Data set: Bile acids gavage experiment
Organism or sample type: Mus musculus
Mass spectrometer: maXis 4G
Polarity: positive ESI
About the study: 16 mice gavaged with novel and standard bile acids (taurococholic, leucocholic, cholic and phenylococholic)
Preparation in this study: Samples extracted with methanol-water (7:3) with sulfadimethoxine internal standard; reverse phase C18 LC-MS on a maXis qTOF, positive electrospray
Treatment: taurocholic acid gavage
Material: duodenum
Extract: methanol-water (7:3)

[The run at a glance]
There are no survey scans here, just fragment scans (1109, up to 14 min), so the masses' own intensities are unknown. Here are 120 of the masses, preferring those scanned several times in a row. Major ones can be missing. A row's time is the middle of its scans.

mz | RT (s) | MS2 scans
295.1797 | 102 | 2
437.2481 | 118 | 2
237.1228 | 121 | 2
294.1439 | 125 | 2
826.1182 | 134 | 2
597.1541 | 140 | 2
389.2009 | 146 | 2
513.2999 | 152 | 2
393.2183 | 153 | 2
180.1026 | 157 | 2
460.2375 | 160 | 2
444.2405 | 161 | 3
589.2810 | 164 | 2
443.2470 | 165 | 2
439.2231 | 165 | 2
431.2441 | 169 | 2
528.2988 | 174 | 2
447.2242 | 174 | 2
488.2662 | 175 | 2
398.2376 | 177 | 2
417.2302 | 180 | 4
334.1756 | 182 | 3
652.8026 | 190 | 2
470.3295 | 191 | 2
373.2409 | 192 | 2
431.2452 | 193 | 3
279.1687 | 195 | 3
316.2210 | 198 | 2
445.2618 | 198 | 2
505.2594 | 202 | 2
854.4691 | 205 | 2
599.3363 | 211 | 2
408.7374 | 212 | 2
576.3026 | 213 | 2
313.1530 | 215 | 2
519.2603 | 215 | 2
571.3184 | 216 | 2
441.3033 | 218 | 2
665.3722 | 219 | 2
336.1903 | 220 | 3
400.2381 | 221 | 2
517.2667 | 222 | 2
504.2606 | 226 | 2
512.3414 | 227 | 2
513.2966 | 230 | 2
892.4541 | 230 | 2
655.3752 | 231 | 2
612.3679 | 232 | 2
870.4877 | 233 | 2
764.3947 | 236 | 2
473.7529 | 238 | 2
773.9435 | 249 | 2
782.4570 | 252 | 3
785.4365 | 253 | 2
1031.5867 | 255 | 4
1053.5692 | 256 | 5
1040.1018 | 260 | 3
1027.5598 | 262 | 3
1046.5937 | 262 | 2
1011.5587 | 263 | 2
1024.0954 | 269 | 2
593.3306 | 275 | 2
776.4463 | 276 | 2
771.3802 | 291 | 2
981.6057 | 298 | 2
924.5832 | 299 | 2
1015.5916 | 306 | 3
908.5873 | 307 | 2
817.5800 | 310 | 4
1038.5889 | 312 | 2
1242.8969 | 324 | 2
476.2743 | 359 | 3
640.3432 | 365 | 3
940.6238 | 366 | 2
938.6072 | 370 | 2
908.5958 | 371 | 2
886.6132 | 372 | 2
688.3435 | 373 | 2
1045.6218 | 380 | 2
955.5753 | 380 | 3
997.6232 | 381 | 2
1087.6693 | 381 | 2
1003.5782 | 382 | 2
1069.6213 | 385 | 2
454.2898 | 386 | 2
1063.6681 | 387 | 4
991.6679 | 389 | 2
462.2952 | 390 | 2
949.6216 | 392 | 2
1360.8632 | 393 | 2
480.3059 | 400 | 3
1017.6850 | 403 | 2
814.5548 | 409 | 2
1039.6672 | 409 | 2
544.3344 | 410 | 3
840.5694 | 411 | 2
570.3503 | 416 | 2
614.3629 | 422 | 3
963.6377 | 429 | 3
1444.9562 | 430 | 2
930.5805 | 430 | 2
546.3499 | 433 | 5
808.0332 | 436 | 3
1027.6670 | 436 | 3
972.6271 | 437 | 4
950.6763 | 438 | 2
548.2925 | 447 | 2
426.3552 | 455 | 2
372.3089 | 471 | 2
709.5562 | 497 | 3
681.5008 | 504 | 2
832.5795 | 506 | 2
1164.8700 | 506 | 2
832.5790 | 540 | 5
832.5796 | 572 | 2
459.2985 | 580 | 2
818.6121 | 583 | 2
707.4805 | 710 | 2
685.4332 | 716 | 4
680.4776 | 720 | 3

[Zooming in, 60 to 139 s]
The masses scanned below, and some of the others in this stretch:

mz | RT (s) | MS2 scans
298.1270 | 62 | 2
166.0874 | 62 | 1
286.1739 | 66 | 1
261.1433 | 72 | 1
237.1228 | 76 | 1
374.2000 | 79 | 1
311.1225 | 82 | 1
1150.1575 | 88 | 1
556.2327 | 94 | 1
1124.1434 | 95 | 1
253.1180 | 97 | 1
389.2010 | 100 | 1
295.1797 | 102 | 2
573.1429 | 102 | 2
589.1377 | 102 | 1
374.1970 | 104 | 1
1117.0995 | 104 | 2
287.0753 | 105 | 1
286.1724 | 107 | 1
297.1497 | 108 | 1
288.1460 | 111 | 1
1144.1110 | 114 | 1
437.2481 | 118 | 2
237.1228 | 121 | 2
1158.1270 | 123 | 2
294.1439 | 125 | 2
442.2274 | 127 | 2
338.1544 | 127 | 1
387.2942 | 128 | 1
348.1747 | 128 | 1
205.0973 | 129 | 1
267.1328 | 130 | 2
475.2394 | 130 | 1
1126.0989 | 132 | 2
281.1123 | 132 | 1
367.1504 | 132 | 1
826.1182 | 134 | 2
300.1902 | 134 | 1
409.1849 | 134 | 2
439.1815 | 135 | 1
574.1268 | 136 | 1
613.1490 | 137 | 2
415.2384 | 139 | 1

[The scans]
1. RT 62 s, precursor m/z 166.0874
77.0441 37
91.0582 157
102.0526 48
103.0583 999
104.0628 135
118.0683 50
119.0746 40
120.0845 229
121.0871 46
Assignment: Tentative composition C9H12NO2+. Some main peaks are unassigned, so the spectrum may be mixed.

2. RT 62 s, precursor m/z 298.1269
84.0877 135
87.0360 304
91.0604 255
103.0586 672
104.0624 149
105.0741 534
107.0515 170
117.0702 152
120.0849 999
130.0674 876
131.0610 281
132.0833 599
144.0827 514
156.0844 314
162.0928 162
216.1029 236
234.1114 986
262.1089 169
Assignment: The ion is C14H20NO6+. This scan alone may not settle the call. Some main peaks are unassigned, so the spectrum may be mixed.

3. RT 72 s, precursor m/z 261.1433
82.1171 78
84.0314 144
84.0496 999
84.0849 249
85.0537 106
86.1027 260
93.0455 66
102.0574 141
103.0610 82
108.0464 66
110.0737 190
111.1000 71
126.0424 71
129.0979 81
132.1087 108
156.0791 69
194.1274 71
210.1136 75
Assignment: The ion is C11H21N2O5+. This scan alone may not settle the call. Some main peaks are unassigned, so the spectrum may be mixed.

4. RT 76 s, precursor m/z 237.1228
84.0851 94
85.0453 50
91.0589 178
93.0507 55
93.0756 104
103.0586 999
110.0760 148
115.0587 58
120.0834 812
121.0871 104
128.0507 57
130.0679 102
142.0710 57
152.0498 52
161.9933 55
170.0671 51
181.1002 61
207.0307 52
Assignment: Ion C12H17N2O3+, likely [M+H]+ of C12H16N2O3; structure open. Some main peaks are unassigned, so the spectrum may be mixed.

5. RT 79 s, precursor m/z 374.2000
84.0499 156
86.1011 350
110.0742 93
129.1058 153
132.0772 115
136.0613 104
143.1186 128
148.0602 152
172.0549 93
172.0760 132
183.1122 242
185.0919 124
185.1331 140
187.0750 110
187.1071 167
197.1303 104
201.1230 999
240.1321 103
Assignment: Low-mass fragments fit 143.1186 C7H15N2O+.

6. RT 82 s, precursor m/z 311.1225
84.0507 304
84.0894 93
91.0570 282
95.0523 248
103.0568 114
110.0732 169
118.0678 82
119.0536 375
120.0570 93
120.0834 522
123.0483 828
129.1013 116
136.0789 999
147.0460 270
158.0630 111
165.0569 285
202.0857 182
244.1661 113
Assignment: Ion C14H19N2O6+, likely [M+H]+ of C14H18N2O6; structure open. Some main peaks are unassigned, so the spectrum may be mixed.

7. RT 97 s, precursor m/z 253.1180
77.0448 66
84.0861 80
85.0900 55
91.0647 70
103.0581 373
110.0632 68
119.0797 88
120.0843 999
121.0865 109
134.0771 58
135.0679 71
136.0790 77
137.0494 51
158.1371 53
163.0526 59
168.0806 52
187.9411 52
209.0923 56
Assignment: The ion is C12H17N2O4+. Some main peaks are unassigned, so the spectrum may be mixed.

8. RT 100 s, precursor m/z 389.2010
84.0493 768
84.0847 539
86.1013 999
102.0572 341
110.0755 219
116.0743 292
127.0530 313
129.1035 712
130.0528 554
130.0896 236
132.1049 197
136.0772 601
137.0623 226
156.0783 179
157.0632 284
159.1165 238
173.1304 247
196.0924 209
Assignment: Low-mass fragments fit 159.1165 C12H15+.

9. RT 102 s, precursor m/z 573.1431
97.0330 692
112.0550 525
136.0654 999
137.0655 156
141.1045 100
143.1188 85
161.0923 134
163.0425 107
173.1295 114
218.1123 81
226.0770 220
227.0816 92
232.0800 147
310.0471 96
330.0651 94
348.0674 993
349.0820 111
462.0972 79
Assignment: Fragment formulas: 173.1295 C8H17N2O2+, 161.0923 C6H13N2O3+, 143.1188 C7H15N2O+. [M+H]+ of C19H25N8O11P; a weak lead is Nc1ccn(C2OC(COP(=O)(O)OCC3OC(n4cnc5c(N)ncnc54)C(O)C3O)C(O)C2O)c(=O)n1 or something close to it.

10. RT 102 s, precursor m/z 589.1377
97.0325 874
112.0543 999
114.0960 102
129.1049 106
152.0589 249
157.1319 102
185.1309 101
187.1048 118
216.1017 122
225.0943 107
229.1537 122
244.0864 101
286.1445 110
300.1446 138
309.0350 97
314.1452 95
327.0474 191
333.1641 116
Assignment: Tentative composition C19H26N8O12P+. Some main peaks are unassigned, so the spectrum may be mixed.

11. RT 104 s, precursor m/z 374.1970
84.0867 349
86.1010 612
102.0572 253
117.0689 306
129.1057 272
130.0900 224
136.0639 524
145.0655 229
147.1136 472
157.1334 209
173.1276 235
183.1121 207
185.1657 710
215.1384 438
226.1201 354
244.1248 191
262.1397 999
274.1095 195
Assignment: Not annotated.

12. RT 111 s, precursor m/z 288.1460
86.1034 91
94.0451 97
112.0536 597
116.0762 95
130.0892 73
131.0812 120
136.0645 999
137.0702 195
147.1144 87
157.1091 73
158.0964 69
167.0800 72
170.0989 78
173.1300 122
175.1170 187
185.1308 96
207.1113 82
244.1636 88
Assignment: Low-mass fragments fit 158.0964 C11H12N+, 131.0812 C5H11N2O2+.

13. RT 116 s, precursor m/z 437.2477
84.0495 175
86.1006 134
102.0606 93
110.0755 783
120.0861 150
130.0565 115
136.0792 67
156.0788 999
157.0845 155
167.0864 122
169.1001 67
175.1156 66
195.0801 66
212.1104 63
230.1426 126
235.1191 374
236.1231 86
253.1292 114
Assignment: Peaks explained: 235.1191 C11H15N4O2+, 167.0864 C13H11+. Tentative composition C20H33N6O5+.

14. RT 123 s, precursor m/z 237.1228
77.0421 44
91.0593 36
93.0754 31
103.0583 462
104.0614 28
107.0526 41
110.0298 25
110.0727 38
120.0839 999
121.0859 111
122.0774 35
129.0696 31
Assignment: Ion C12H17N2O3+, likely [M+H]+ of C12H16N2O3; structure open. Some main peaks are unassigned, so the spectrum may be mixed.

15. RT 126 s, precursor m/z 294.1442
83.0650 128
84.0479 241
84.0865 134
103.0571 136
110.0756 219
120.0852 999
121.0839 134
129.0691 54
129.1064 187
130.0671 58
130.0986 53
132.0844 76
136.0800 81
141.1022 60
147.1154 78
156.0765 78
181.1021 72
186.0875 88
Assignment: The ion is C14H20N3O4+. This scan alone may not settle the call. Some main peaks are unassigned, so the spectrum may be mixed.

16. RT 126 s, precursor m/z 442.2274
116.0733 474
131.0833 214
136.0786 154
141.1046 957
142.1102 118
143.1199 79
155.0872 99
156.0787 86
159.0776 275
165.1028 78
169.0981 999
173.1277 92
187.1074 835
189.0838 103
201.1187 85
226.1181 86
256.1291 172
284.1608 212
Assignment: Ion C19H32N5O7+, likely [M+H]+ of C19H31N5O7; structure open.

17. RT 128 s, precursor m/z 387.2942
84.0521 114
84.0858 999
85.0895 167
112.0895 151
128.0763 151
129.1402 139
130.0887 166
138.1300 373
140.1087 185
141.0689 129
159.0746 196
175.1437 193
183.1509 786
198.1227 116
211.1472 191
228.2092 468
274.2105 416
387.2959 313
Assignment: The ion is C19H39N4O4+. This scan alone may not settle the call.

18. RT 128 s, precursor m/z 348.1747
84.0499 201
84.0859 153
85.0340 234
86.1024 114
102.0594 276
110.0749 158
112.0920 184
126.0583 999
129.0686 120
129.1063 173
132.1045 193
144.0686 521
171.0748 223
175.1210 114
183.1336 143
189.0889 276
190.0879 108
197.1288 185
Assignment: The ion is C14H26N3O7+. This scan alone may not settle the call. Some main peaks are unassigned, so the spectrum may be mixed.

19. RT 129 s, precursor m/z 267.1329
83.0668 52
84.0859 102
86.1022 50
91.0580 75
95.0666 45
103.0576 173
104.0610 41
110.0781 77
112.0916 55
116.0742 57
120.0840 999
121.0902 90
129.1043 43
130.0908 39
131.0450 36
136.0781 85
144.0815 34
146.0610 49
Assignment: Tentative composition C13H19N2O4+. This scan alone may not settle the call. Some main peaks are unassigned, so the spectrum may be mixed.

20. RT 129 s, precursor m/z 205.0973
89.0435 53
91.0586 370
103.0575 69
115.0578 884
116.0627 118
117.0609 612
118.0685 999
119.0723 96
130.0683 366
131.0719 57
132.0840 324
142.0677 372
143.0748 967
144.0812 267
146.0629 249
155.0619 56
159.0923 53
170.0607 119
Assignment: Precursor loses H2O + NH3 to 170.0607. Low-mass fragments fit 159.0923 C10H11N2+.

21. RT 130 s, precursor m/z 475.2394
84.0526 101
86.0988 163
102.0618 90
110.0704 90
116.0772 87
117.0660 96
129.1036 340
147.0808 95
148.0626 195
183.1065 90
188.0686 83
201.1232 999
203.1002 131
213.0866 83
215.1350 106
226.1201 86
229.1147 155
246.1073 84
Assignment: Low-mass fragments fit 117.0660 C4H9N2O2+.

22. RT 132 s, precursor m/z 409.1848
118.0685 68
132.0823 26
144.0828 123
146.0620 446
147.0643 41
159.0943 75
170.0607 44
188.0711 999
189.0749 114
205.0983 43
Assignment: Ion C22H25N4O4+, likely [M+H]+ of C22H24N4O4; structure open. This scan alone may not settle the call.

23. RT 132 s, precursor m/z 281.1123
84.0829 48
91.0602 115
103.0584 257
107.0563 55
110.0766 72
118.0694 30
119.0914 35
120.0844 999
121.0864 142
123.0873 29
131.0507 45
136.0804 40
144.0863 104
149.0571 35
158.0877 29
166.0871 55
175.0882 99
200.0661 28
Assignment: Ion C13H17N2O5+, likely [M+H]+ of C13H16N2O5; structure open. Some main peaks are unassigned, so the spectrum may be mixed.

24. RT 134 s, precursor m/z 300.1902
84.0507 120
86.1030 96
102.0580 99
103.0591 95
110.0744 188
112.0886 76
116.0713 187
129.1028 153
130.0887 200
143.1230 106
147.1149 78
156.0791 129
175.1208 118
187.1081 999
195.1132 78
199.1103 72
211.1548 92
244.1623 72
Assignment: Tentative composition C14H26N3O4+. This scan alone may not settle the call.
Possible structures for C14H25N3O4 [M+H]+ (probability):
- Leu-Pro-Ala, CC(C)CC(N)C(=O)N1CCCC1C(=O)NC(C)C(=O)O (14%)
- Ile-Ala-Pro, CCC(C)C(N)C(=O)NC(C)C(=O)N1CCCC1C(=O)O (6%)
- Ile-Pro-Ala, CCC(C)C(N)C(=O)N1CCCC1C(=O)NC(C)C(=O)O (5%)
- none of these (75%)

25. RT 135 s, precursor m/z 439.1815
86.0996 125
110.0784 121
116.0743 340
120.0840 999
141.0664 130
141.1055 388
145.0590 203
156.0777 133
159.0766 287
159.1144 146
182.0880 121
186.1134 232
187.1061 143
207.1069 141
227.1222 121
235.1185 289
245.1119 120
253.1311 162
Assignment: Low-mass fragments fit 159.0766 C6H11N2O3+.

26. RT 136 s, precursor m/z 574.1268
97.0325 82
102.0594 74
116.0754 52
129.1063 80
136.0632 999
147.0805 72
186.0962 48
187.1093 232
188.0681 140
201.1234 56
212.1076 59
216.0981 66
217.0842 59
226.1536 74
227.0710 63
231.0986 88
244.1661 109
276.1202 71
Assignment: Ion C19H25N7O12P+, likely [M+H]+ of C19H24N7O12P; structure open.
Possible structures for C19H24N7O12P [M+H]+ (probability):
- Nc1ncnc2c1ncn2C1OC(CO)C(OP(=O)(O)OCC2OC(n3ccc(=O)[nH]c3=O)C(O)C2O)C1O (23%)
- Uridylyladenosine, Nc1ncnc2c1ncn2C1OC(COP(=O)(O)OC2C(CO)OC(n3ccc(=O)[nH]c3=O)C2O)C(O)C1O (12%)
- Nc1ncnc2c1ncn2C1OC(COP(=O)(O)OC2C(O)C(CO)OC2n2ccc(O)nc2=O)C(O)C1O (6%)
- Nc1ncnc2c1ncn2C1OC(CC(OP(=O)(O)O)C2OC(n3ccc(=O)[nH]c3=O)C(O)C2O)C(O)C1O (4%)
- Nc1ncnc2c1ncn2C1OC(CC2(CO)OC(n3ccc(=O)[nH]c3=O)C(O)C2OP(=O)(O)O)C(O)C1O (4%)
- none of these (51%)

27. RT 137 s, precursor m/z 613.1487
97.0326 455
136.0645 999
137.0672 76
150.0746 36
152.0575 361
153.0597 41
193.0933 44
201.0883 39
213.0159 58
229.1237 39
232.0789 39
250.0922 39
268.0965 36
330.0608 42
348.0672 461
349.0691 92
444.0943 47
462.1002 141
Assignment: Ion C20H26N10O11P+, likely [M+H]+ of C20H25N10O11P; structure open.
Possible structures for C20H25N10O11P [M+H]+ (probability):
- Nc1nc2c(ncn2C2OC(CO)C(OP(=O)(O)OCC3OC(n4cnc5c(N)ncnc54)C(O)C3O)C2O)c(=O)[nH]1 (14%)
- Nc1nc2c(ncn2C2OC(CO)C(O)C2OP(=O)(O)OCC2OC(n3cnc4c(N)ncnc43)C(O)C2O)c(=O)[nH]1 (10%)
- Nc1nc2c(ncn2C2OC(COP(=O)(O)OC3C(CO)OC(n4cnc5c(N)ncnc54)C3O)C(O)C2O)c(=O)[nH]1 (8%)
- none of these (68%)

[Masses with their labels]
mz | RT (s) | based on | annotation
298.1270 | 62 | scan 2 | probably C14H20NO6+ (the spectrum may be mixed)
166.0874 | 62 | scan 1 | tentatively C9H12NO2+ (the spectrum may be mixed)
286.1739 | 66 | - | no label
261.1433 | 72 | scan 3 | probably C11H21N2O5+ (the spectrum may be mixed)
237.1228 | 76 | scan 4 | probably C12H16N2O3 [M+H]+ (the spectrum may be mixed)
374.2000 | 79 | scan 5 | no label
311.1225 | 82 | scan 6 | probably C14H18N2O6 [M+H]+ (the spectrum may be mixed)
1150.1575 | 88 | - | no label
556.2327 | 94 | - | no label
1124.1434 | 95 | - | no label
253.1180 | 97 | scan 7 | probably C12H17N2O4+ (the spectrum may be mixed)
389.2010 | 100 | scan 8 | no label
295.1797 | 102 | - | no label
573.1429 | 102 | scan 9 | tentatively Nc1ccn(C2OC(COP(=O)(O)OCC3OC(n4cnc5c(N)ncnc54)C(O)C3O)C(O)C2O)c(=O)n1 or an isomer, C19H25N8O11P [M+H]+
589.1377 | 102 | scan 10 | tentatively C19H26N8O12P+ (the spectrum may be mixed)
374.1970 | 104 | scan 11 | no label
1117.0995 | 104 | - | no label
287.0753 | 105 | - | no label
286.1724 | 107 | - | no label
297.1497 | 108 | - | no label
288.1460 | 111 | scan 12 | no label
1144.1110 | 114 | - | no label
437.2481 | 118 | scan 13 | tentatively C20H33N6O5+
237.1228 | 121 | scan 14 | probably C12H16N2O3 [M+H]+ (the spectrum may be mixed)
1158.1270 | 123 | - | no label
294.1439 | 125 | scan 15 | probably C14H20N3O4+ (the spectrum may be mixed)
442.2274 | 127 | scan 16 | probably C19H31N5O7 [M+H]+
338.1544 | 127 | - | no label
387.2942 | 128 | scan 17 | probably C19H39N4O4+
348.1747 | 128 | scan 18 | probably C14H26N3O7+ (the spectrum may be mixed)
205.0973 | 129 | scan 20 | no label
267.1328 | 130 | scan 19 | tentatively C13H19N2O4+ (the spectrum may be mixed)
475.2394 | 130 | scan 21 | no label
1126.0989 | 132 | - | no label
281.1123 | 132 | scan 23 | probably C13H16N2O5 [M+H]+ (the spectrum may be mixed)
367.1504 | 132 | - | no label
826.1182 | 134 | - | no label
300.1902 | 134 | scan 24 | tentatively C14H26N3O4+
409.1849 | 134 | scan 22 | probably C22H24N4O4 [M+H]+
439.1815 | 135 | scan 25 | no label
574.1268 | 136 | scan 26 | probably C19H24N7O12P [M+H]+
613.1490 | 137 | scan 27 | probably C20H25N10O11P [M+H]+
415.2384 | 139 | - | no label